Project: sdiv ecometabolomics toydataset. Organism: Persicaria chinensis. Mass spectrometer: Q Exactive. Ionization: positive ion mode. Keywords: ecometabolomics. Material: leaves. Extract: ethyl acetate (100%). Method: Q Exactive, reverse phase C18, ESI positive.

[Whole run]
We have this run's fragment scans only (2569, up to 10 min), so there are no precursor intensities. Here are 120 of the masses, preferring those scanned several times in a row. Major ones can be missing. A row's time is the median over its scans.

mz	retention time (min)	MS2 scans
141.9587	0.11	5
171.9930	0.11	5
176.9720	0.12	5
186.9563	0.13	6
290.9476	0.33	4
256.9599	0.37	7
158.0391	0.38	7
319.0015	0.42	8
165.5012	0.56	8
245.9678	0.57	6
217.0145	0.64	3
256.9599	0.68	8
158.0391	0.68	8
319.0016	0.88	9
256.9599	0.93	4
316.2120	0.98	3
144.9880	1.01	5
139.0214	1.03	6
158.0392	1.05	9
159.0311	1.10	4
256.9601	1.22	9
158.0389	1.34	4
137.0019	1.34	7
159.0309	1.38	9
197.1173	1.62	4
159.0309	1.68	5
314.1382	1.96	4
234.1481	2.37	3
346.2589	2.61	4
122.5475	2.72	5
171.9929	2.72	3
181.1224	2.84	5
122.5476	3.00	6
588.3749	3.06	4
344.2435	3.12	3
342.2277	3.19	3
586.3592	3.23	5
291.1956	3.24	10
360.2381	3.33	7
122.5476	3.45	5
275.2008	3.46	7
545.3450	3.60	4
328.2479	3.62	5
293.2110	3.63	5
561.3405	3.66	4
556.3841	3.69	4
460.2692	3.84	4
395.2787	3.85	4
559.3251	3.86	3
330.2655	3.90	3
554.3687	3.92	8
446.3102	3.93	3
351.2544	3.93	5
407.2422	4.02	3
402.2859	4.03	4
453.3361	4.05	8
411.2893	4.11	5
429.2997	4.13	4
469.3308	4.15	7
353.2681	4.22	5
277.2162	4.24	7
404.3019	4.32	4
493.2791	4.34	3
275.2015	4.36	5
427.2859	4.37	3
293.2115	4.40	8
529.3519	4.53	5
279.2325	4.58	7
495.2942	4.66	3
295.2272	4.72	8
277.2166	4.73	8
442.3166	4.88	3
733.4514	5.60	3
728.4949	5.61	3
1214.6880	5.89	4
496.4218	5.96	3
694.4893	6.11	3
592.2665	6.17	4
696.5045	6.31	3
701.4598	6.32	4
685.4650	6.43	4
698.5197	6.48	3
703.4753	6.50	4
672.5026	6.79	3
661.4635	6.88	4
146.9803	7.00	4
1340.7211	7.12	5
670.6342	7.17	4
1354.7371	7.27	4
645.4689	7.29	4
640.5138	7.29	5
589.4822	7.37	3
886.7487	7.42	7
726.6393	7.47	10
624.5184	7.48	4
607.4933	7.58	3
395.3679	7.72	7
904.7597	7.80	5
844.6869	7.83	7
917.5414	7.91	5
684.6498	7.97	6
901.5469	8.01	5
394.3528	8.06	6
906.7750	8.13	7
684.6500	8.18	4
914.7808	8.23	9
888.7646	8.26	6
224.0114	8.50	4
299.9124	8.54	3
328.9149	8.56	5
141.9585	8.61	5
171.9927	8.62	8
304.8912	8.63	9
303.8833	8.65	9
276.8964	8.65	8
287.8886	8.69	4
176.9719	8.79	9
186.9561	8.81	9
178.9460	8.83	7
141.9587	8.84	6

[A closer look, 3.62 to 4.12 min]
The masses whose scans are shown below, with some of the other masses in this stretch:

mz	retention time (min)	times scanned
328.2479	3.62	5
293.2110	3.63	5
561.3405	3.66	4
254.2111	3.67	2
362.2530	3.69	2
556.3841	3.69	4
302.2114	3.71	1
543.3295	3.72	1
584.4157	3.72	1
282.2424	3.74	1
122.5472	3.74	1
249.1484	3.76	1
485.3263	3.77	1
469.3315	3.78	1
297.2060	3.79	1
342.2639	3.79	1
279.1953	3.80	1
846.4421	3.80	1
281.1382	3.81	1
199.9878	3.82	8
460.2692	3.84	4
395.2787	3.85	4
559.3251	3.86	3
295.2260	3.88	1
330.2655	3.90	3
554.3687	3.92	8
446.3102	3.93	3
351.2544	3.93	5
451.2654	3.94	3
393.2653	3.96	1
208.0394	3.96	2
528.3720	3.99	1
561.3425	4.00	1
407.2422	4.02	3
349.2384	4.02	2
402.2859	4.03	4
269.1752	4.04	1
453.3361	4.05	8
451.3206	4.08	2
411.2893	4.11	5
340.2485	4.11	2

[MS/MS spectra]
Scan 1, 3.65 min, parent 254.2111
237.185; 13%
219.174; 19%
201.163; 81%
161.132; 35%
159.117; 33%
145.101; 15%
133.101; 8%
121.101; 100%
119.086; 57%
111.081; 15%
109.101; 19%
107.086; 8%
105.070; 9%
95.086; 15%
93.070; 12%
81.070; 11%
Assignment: The ion is C15H28NO2+.
Annotated peaks: m/z 237.185 C15H25O2+ | m/z 219.174 C15H23O+ | m/z 201.163 C15H21+ | m/z 161.132 C12H17+ | m/z 159.117 C12H15+ | m/z 133.101 C10H13+ | m/z 121.101 C9H13+ | m/z 119.086 C9H11+ | m/z 111.081 C7H11O+ | m/z 109.101 C8H13+ | m/z 107.086 C8H11+ | m/z 105.070 C8H9+ | m/z 95.086 C7H11+ | m/z 93.070 C7H9+ | m/z 81.070 C6H9+

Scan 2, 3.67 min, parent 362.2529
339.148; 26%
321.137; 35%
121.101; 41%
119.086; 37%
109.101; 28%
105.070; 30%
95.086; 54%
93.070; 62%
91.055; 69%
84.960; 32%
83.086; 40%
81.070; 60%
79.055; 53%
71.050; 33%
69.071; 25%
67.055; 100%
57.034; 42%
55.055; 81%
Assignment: Ion C18H36NO6+, likely [M+NH4]+ of C18H32O6; structure open.
Annotated peaks: m/z 121.101 C9H13+ | m/z 119.086 C9H11+ | m/z 109.101 C8H13+ | m/z 105.070 C8H9+ | m/z 95.086 C7H11+ | m/z 93.070 C7H9+ | m/z 91.055 C7H7+ | m/z 83.086 C6H11+ | m/z 81.070 C6H9+ | m/z 79.055 C6H7+ | m/z 71.050 C4H7O+ | m/z 69.071 C5H9+ | m/z 67.055 C5H7+ | m/z 57.034 C3H5O+ | m/z 55.055 C4H7+

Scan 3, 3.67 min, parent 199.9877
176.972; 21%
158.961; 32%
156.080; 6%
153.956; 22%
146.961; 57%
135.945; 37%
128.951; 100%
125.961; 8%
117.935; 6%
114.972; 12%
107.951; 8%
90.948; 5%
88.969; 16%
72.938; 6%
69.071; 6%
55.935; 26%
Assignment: Reads as inorganic or metal-containing ion.

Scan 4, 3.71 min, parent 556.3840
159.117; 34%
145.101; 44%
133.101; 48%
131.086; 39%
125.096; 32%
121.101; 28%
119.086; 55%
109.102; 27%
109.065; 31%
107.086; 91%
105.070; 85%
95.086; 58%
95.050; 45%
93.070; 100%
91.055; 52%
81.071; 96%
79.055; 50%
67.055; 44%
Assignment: Ion C30H54NO8+, likely [M+NH4]+ of C30H50O8; structure open.
Structure candidates for C30H50O8 [M+NH4]+, most likely first: CCC(O)C(C)C1OC1CC(C)C=CC=C(C)C1OC(=O)CC(O)CCC(C)(O)C(OC(C)=O)CCC1C, p=10% | 5-O-mycarosyltylactone, CCC1CC(C)C(=O)C=CC(C)=CC(C)C(CC)OC(=O)CC(O)C(C)C1OC1CC(C)(O)C(O)C(C)O1, p=4% | none of these, p=86%
Annotated peaks: m/z 159.117 C12H15+ | m/z 145.101 C11H13+ | m/z 133.101 C10H13+ | m/z 131.086 C10H11+ | m/z 125.096 C8H13O+ | m/z 121.101 C9H13+ | m/z 119.086 C9H11+ | m/z 109.102 C8H13+ | m/z 109.065 C7H9O+ | m/z 107.086 C8H11+ | m/z 105.070 C8H9+ | m/z 95.086 C7H11+ | m/z 95.050 C6H7O+ | m/z 93.070 C7H9+ | m/z 91.055 C7H7+ | m/z 81.071 C6H9+ | m/z 79.055 C6H7+ | m/z 67.055 C5H7+

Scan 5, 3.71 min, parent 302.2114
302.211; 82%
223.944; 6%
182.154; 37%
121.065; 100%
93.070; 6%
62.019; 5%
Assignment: Ion C19H28NO2+, likely [M+H]+ of C19H27NO2; structure open.
Annotated peaks: m/z 302.211 precursor | m/z 182.154 C11H20NO+ | m/z 121.065 C8H9O+ | m/z 93.070 C7H9+

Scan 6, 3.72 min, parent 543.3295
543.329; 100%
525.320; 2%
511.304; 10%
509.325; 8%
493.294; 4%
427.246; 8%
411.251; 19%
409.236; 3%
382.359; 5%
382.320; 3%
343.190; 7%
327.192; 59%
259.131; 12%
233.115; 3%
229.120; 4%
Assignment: Precursor loses CH4O to 511.304. Ranked ion formulas (unconfirmed): C30H48NaO7+ 0.55. Top candidate: [M+Na]+ of C30H48O7. Under C30H48NaO7+: assigned product ions: 525.320 C30H46NaO6+, 511.304 C29H44NaO6+, 427.246 C24H36NaO5+, 411.251 C24H36NaO4+, 409.236 C24H34NaO4+, 327.192 C19H28NaO3+, 259.131 C14H20NaO3+, 233.115 C12H18NaO3+, 229.120 C13H18NaO2+.

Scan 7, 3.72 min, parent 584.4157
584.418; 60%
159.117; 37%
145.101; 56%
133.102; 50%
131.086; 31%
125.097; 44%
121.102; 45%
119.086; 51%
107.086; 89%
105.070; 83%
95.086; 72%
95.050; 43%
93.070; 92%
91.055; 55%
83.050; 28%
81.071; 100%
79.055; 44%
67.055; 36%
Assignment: Ranked ion formulas (unconfirmed): C32H58NO8+ 0.53. Under C32H58NO8+: peaks explained: 159.117 C12H15+, 145.101 C11H13+, 133.102 C10H13+, 131.086 C10H11+, 125.097 C8H13O+, 121.102 C9H13+, 119.086 C9H11+, 107.086 C8H11+, 105.070 C8H9+, 95.086 C7H11+, 95.050 C6H7O+, 93.070 C7H9+, 91.055 C7H7+, 83.050 C5H7O+, 81.071 C6H9+, 79.055 C6H7+, 67.055 C5H7+.

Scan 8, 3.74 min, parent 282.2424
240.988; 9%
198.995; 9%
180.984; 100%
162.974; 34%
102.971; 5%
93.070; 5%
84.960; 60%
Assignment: Best ion formula, uncertain: C17H32NO2+. Much of the strong signal is not assigned to this ion.

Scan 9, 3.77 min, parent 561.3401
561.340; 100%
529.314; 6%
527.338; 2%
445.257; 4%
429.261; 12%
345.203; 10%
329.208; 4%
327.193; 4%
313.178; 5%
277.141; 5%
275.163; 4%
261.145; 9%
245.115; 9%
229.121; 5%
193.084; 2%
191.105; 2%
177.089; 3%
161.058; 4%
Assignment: Comes out with scan 4, and together they fit one molecule, C30H50O8, as [M+NH4]+ there and [M+Na]+ here. That would make the ion C30H50NaO8+.
Annotated peaks: m/z 561.340 precursor | m/z 529.314 C29H46NaO7+ | m/z 445.257 C24H38NaO6+ | m/z 429.261 C24H38NaO5+ | m/z 345.203 C19H30NaO4+ | m/z 329.208 C19H30NaO3+ | m/z 327.193 C19H28NaO3+ | m/z 313.178 C18H26NaO3+ | m/z 277.141 C14H22NaO4+ | m/z 275.163 C15H24NaO3+ | m/z 261.145 C14H22NaO3+ | m/z 245.115 C13H18NaO3+ | m/z 229.121 C13H18NaO2+ | m/z 193.084 C9H14NaO3+ | m/z 191.105 C10H16NaO2+ | m/z 177.089 C9H14NaO2+ | m/z 161.058 C8H10NaO2+

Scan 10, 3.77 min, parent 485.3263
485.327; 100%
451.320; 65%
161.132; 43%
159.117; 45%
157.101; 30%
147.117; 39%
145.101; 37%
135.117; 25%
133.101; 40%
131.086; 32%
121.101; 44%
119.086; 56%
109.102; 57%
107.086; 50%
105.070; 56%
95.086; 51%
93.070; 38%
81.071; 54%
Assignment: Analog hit: alisol A 24-acetate | CC(=O)OC(C(O)CC(C)C1=C2CC(O)C3C4(C)CCC(=O)C(C)(C)C4CCC3(C)C2(C)CC1)C(C)(C)O | [M+H-H2O]+ | delta -30.0470 | -C2H6. 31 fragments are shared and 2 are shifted. Ion formula C30H45O5+. The link is tentative.
Annotated peaks: m/z 485.327 precursor | m/z 161.132 C12H17+ | m/z 159.117 C12H15+ | m/z 157.101 C12H13+ | m/z 147.117 C11H15+ | m/z 145.101 C11H13+ | m/z 135.117 C10H15+ | m/z 133.101 C10H13+ | m/z 131.086 C10H11+ | m/z 121.101 C9H13+ | m/z 119.086 C9H11+ | m/z 109.102 C8H13+ | m/z 107.086 C8H11+ | m/z 105.070 C8H9+ | m/z 95.086 C7H11+ | m/z 93.070 C7H9+ | m/z 81.071 C6H9+

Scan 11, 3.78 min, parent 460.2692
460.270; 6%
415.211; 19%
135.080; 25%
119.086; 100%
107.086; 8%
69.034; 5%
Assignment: Precursor loses C2H7N to 415.211. Ranked ion formulas (unconfirmed): C26H38NO6+ 0.60. Under C26H38NO6+: assigned ions: 415.211 C24H31O6+, 135.080 C9H11O+, 119.086 C9H11+, 107.086 C8H11+, 69.034 C4H5O+. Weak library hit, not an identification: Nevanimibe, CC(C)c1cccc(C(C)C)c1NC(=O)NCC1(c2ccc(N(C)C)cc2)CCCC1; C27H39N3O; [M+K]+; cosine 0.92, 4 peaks.

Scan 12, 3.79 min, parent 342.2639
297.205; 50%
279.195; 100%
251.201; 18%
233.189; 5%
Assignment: The ion is C19H36NO4+.
Annotated peaks: m/z 297.205 C17H29O4+ | m/z 279.195 C17H27O3+ | m/z 251.201 C16H27O2+ | m/z 233.189 C16H25O+

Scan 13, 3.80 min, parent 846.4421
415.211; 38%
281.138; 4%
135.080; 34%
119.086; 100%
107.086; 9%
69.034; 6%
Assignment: Small ions: 119.086 C9H11+, 107.086 C8H11+, 69.034 C4H5O+.

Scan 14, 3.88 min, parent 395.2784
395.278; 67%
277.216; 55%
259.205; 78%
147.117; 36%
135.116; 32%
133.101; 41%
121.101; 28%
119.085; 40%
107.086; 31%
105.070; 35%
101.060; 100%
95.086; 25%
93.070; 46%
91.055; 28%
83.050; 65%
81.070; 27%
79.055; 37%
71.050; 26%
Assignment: The ion is C23H39O5+.
Annotated peaks: m/z 395.278 precursor | m/z 277.216 C18H29O2+ | m/z 259.205 C18H27O+ | m/z 147.117 C11H15+ | m/z 135.116 C10H15+ | m/z 133.101 C10H13+ | m/z 121.101 C9H13+ | m/z 119.085 C9H11+ | m/z 107.086 C8H11+ | m/z 105.070 C8H9+ | m/z 101.060 C5H9O2+ | m/z 95.086 C7H11+ | m/z 93.070 C7H9+ | m/z 91.055 C7H7+ | m/z 83.050 C5H7O+ | m/z 81.070 C6H9+ | m/z 79.055 C6H7+ | m/z 71.050 C4H7O+

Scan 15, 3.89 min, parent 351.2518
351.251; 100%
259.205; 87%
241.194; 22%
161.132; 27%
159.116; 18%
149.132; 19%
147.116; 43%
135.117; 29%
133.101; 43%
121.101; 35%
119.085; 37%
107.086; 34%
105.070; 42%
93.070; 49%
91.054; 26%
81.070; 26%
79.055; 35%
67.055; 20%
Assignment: Ion C21H35O4+, likely [M+H]+ of C21H34O4; structure open.
Annotated peaks: m/z 351.251 precursor | m/z 259.205 C18H27O+ | m/z 241.194 C18H25+ | m/z 161.132 C12H17+ | m/z 159.116 C12H15+ | m/z 149.132 C11H17+ | m/z 147.116 C11H15+ | m/z 135.117 C10H15+ | m/z 133.101 C10H13+ | m/z 121.101 C9H13+ | m/z 119.085 C9H11+ | m/z 107.086 C8H11+ | m/z 105.070 C8H9+ | m/z 93.070 C7H9+ | m/z 91.054 C7H7+ | m/z 81.070 C6H9+ | m/z 79.055 C6H7+ | m/z 67.055 C5H7+

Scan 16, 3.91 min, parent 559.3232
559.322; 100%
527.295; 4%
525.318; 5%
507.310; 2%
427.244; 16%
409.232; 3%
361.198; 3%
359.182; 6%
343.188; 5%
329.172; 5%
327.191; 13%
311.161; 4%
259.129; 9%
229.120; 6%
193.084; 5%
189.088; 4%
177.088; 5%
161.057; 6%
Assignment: Ion C30H48NaO8+, likely [M+Na]+ of C30H48O8; structure open. Another ion of the same compound would help confirm this.
Annotated peaks: m/z 559.322 precursor | m/z 427.244 C24H36NaO5+ | m/z 361.198 C19H30NaO5+ | m/z 359.182 C19H28NaO5+ | m/z 343.188 C19H28NaO4+ | m/z 329.172 C18H26NaO4+ | m/z 311.161 C18H24NaO3+ | m/z 229.120 C13H18NaO2+ | m/z 193.084 C9H14NaO3+ | m/z 189.088 C10H14NaO2+ | m/z 177.088 C9H14NaO2+ | m/z 161.057 C8H10NaO2+

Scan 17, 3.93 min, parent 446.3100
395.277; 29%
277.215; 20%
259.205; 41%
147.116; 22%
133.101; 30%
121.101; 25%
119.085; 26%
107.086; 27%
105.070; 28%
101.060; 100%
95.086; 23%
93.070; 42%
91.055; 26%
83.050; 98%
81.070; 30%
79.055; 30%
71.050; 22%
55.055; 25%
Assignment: Small ions: 147.116 C11H15+, 133.101 C10H13+, 121.101 C9H13+, 119.085 C9H11+, 107.086 C8H11+, 105.070 C8H9+, 95.086 C7H11+, 93.070 C7H9+, 91.055 C7H7+, 81.070 C6H9+, 79.055 C6H7+, 71.050 C4H7O+, 55.055 C4H7+.

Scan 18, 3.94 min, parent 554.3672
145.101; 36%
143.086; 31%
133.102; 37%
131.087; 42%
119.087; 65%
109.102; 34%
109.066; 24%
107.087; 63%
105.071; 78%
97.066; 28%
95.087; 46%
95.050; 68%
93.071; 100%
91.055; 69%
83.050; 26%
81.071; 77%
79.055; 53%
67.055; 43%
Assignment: Comes out with scan 16, and together they fit one molecule, C30H48O8, as [M+Na]+ there and [M+NH4]+ here. The ion is then C30H52NO8+.
Structure candidates for C30H48O8 [M+NH4]+, most likely first: Pladienolide B, CCC(O)C(C)C1OC1CC(C)C=CC=C(C)C1OC(=O)CC(O)CCC(C)(O)C(OC(C)=O)C=CC1C, p=8% | CCC(O)C(C)C1OC1CC(C)(O)C=CC=C(C)C1OC(=O)CC(O)CCC(C)C(OC(C)=O)C=CC1C, p=6% | none of these, p=86%
Annotated peaks: m/z 145.101 C11H13+ | m/z 143.086 C11H11+ | m/z 133.102 C10H13+ | m/z 131.087 C10H11+ | m/z 119.087 C9H11+ | m/z 109.102 C8H13+ | m/z 109.066 C7H9O+ | m/z 107.087 C8H11+ | m/z 105.071 C8H9+ | m/z 97.066 C6H9O+ | m/z 95.050 C6H7O+ | m/z 93.071 C7H9+ | m/z 91.055 C7H7+ | m/z 83.050 C5H7O+ | m/z 81.071 C6H9+ | m/z 79.055 C6H7+ | m/z 67.055 C5H7+

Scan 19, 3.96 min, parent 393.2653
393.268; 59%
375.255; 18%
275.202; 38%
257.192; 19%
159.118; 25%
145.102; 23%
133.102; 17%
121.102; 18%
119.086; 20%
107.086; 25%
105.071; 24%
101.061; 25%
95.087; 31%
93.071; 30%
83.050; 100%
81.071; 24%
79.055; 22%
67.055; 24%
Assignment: Precursor loses H2O to 375.255. Ranked ion formulas (unconfirmed): C23H37O5+ 0.79; C24H33N4O+ 0.09; C20H41O5S+ 0.09. Under C23H37O5+: fragments: 375.255 C23H35O4+, 275.202 C18H27O2+, 257.192 C18H25O+, 159.118 C12H15+, 145.102 C11H13+, 133.102 C10H13+, 121.102 C9H13+, 119.086 C9H11+, 107.086 C8H11+, 105.071 C8H9+, 101.061 C5H9O2+, 95.087 C7H11+, 93.071 C7H9+, 83.050 C5H7O+, 81.071 C6H9+, 79.055 C6H7+, 67.055 C5H7+.

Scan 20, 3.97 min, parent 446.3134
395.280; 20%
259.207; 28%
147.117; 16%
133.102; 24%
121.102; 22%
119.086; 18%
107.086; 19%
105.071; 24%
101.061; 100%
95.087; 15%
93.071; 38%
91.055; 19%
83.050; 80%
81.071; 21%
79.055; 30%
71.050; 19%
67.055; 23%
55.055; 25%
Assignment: Small ions: 147.117 C11H15+, 133.102 C10H13+, 121.102 C9H13+, 119.086 C9H11+, 107.086 C8H11+, 105.071 C8H9+, 101.061 C5H9O2+, 95.087 C7H11+, 93.071 C7H9+, 91.055 C7H7+, 83.050 C5H7O+, 81.071 C6H9+, 79.055 C6H7+, 71.050 C4H7O+, 67.055 C5H7+. Ranked ion formulas (unconfirmed): C23H44NO7+ 0.12.

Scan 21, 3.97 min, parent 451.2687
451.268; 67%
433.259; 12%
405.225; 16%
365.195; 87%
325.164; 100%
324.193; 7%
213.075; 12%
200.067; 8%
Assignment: Precursor loses H2O to 433.259. Ranked ion formulas (unconfirmed): C23H40NaO7+ 0.23.

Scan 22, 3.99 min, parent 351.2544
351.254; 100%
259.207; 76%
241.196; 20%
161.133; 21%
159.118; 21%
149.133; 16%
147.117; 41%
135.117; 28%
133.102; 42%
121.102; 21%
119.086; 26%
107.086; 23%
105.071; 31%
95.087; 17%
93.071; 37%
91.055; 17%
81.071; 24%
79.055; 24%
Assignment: Ion C21H35O4+, likely [M+H]+ of C21H34O4; structure open.
Annotated peaks: m/z 351.254 precursor | m/z 259.207 C18H27O+ | m/z 241.196 C18H25+ | m/z 161.133 C12H17+ | m/z 159.118 C12H15+ | m/z 149.133 C11H17+ | m/z 147.117 C11H15+ | m/z 135.117 C10H15+ | m/z 133.102 C10H13+ | m/z 121.102 C9H13+ | m/z 119.086 C9H11+ | m/z 107.086 C8H11+ | m/z 105.071 C8H9+ | m/z 95.087 C7H11+ | m/z 93.071 C7H9+ | m/z 91.055 C7H7+ | m/z 81.071 C6H9+ | m/z 79.055 C6H7+

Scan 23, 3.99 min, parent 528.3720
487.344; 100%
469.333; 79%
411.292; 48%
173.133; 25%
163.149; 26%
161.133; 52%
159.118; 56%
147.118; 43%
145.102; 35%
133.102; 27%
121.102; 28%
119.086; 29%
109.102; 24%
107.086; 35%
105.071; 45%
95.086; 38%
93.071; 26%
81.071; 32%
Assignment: Best ion formula, uncertain: C29H54NO5S+.
Annotated peaks: m/z 487.344 C27H51O5S+ | m/z 469.333 C27H49O4S+ | m/z 411.292 C24H43O3S+ | m/z 173.133 C13H17+ | m/z 163.149 C12H19+ | m/z 161.133 C12H17+ | m/z 159.118 C12H15+ | m/z 147.118 C11H15+ | m/z 145.102 C11H13+ | m/z 133.102 C10H13+ | m/z 121.102 C9H13+ | m/z 119.086 C9H11+ | m/z 109.102 C8H13+ | m/z 107.086 C8H11+ | m/z 105.071 C8H9+ | m/z 95.086 C7H11+ | m/z 93.071 C7H9+ | m/z 81.071 C6H9+

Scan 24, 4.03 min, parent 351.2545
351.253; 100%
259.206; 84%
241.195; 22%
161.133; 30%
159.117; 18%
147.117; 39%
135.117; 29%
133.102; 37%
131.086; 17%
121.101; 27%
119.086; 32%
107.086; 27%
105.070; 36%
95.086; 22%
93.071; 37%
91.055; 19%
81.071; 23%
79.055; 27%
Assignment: Ion C21H35O4+, likely [M+H]+ of C21H34O4; structure open.
Annotated peaks: m/z 351.253 precursor | m/z 259.206 C18H27O+ | m/z 241.195 C18H25+ | m/z 161.133 C12H17+ | m/z 159.117 C12H15+ | m/z 147.117 C11H15+ | m/z 135.117 C10H15+ | m/z 133.102 C10H13+ | m/z 131.086 C10H11+ | m/z 121.101 C9H13+ | m/z 119.086 C9H11+ | m/z 107.086 C8H11+ | m/z 105.070 C8H9+ | m/z 95.086 C7H11+ | m/z 93.071 C7H9+ | m/z 91.055 C7H7+ | m/z 81.071 C6H9+ | m/z 79.055 C6H7+

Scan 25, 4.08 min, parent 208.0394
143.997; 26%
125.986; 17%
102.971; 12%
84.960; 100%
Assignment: Likely calcium adduct ion: CaC7H10N3O2+.

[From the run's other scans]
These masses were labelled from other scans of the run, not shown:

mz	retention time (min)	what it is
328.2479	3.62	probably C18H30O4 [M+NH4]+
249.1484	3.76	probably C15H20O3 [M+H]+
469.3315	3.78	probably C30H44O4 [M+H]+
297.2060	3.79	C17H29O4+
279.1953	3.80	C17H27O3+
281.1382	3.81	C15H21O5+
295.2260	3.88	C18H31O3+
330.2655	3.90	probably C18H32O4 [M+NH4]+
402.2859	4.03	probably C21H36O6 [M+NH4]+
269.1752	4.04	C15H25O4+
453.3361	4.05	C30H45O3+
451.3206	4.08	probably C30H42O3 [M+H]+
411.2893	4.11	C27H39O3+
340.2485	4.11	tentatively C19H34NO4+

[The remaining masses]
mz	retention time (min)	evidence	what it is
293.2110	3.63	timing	probably [M+H-H2O]+ of the molecule that gives 328.2479 (C18H30O4)
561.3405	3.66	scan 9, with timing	probably [M+Na]+ of the molecule that gives 556.3841 (C30H50O8)
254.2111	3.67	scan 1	C15H28NO2+
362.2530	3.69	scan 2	probably C18H32O6 [M+NH4]+
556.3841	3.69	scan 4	probably C30H50O8 [M+NH4]+
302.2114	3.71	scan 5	probably C19H27NO2 [M+H]+
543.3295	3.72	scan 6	unknown
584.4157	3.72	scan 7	unknown
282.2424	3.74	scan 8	tentatively C17H32NO2+ (the spectrum may be mixed)
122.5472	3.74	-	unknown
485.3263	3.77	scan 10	C30H45O5+
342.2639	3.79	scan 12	C19H36NO4+
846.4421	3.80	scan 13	unknown
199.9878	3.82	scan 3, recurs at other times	probably an inorganic or metal-containing ion (perhaps background, or a peak's tail)
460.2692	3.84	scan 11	unknown
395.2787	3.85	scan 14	C23H39O5+
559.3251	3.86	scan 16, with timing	probably [M+Na]+ of the molecule that gives 554.3687 (C30H48O8)
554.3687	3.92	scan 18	probably C30H48O8 [M+NH4]+
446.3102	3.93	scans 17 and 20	unknown
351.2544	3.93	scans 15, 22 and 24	probably C21H34O4 [M+H]+
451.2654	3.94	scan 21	unknown
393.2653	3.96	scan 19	unknown
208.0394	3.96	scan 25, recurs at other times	probably a calcium adduct ion (perhaps background, or a peak's tail)
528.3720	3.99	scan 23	tentatively C29H54NO5S+
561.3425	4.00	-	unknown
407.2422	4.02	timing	probably [M+Na]+ of the molecule that gives 402.2859 (C21H36O6)
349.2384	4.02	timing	probably [M+H-2H2O]+ of the molecule that gives 402.2859 (C21H36O6)

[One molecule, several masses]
- At 3.62 min, 2 masses probably come from one molecule, C18H30O4: 328.2479 [M+NH4]+ and 293.2110 [M+H-H2O]+.
- At 3.69 min, 2 masses probably come from one molecule, C30H50O8: 556.3841 [M+NH4]+ and 561.3405 [M+Na]+.
- At 3.92 min, 2 masses probably come from one molecule, C30H48O8: 554.3687 [M+NH4]+ and 559.3251 [M+Na]+.
- At 4.03 min, 3 masses probably come from one molecule, C21H36O6: 402.2859 [M+NH4]+, 407.2422 [M+Na]+ and 349.2384 [M+H-2H2O]+.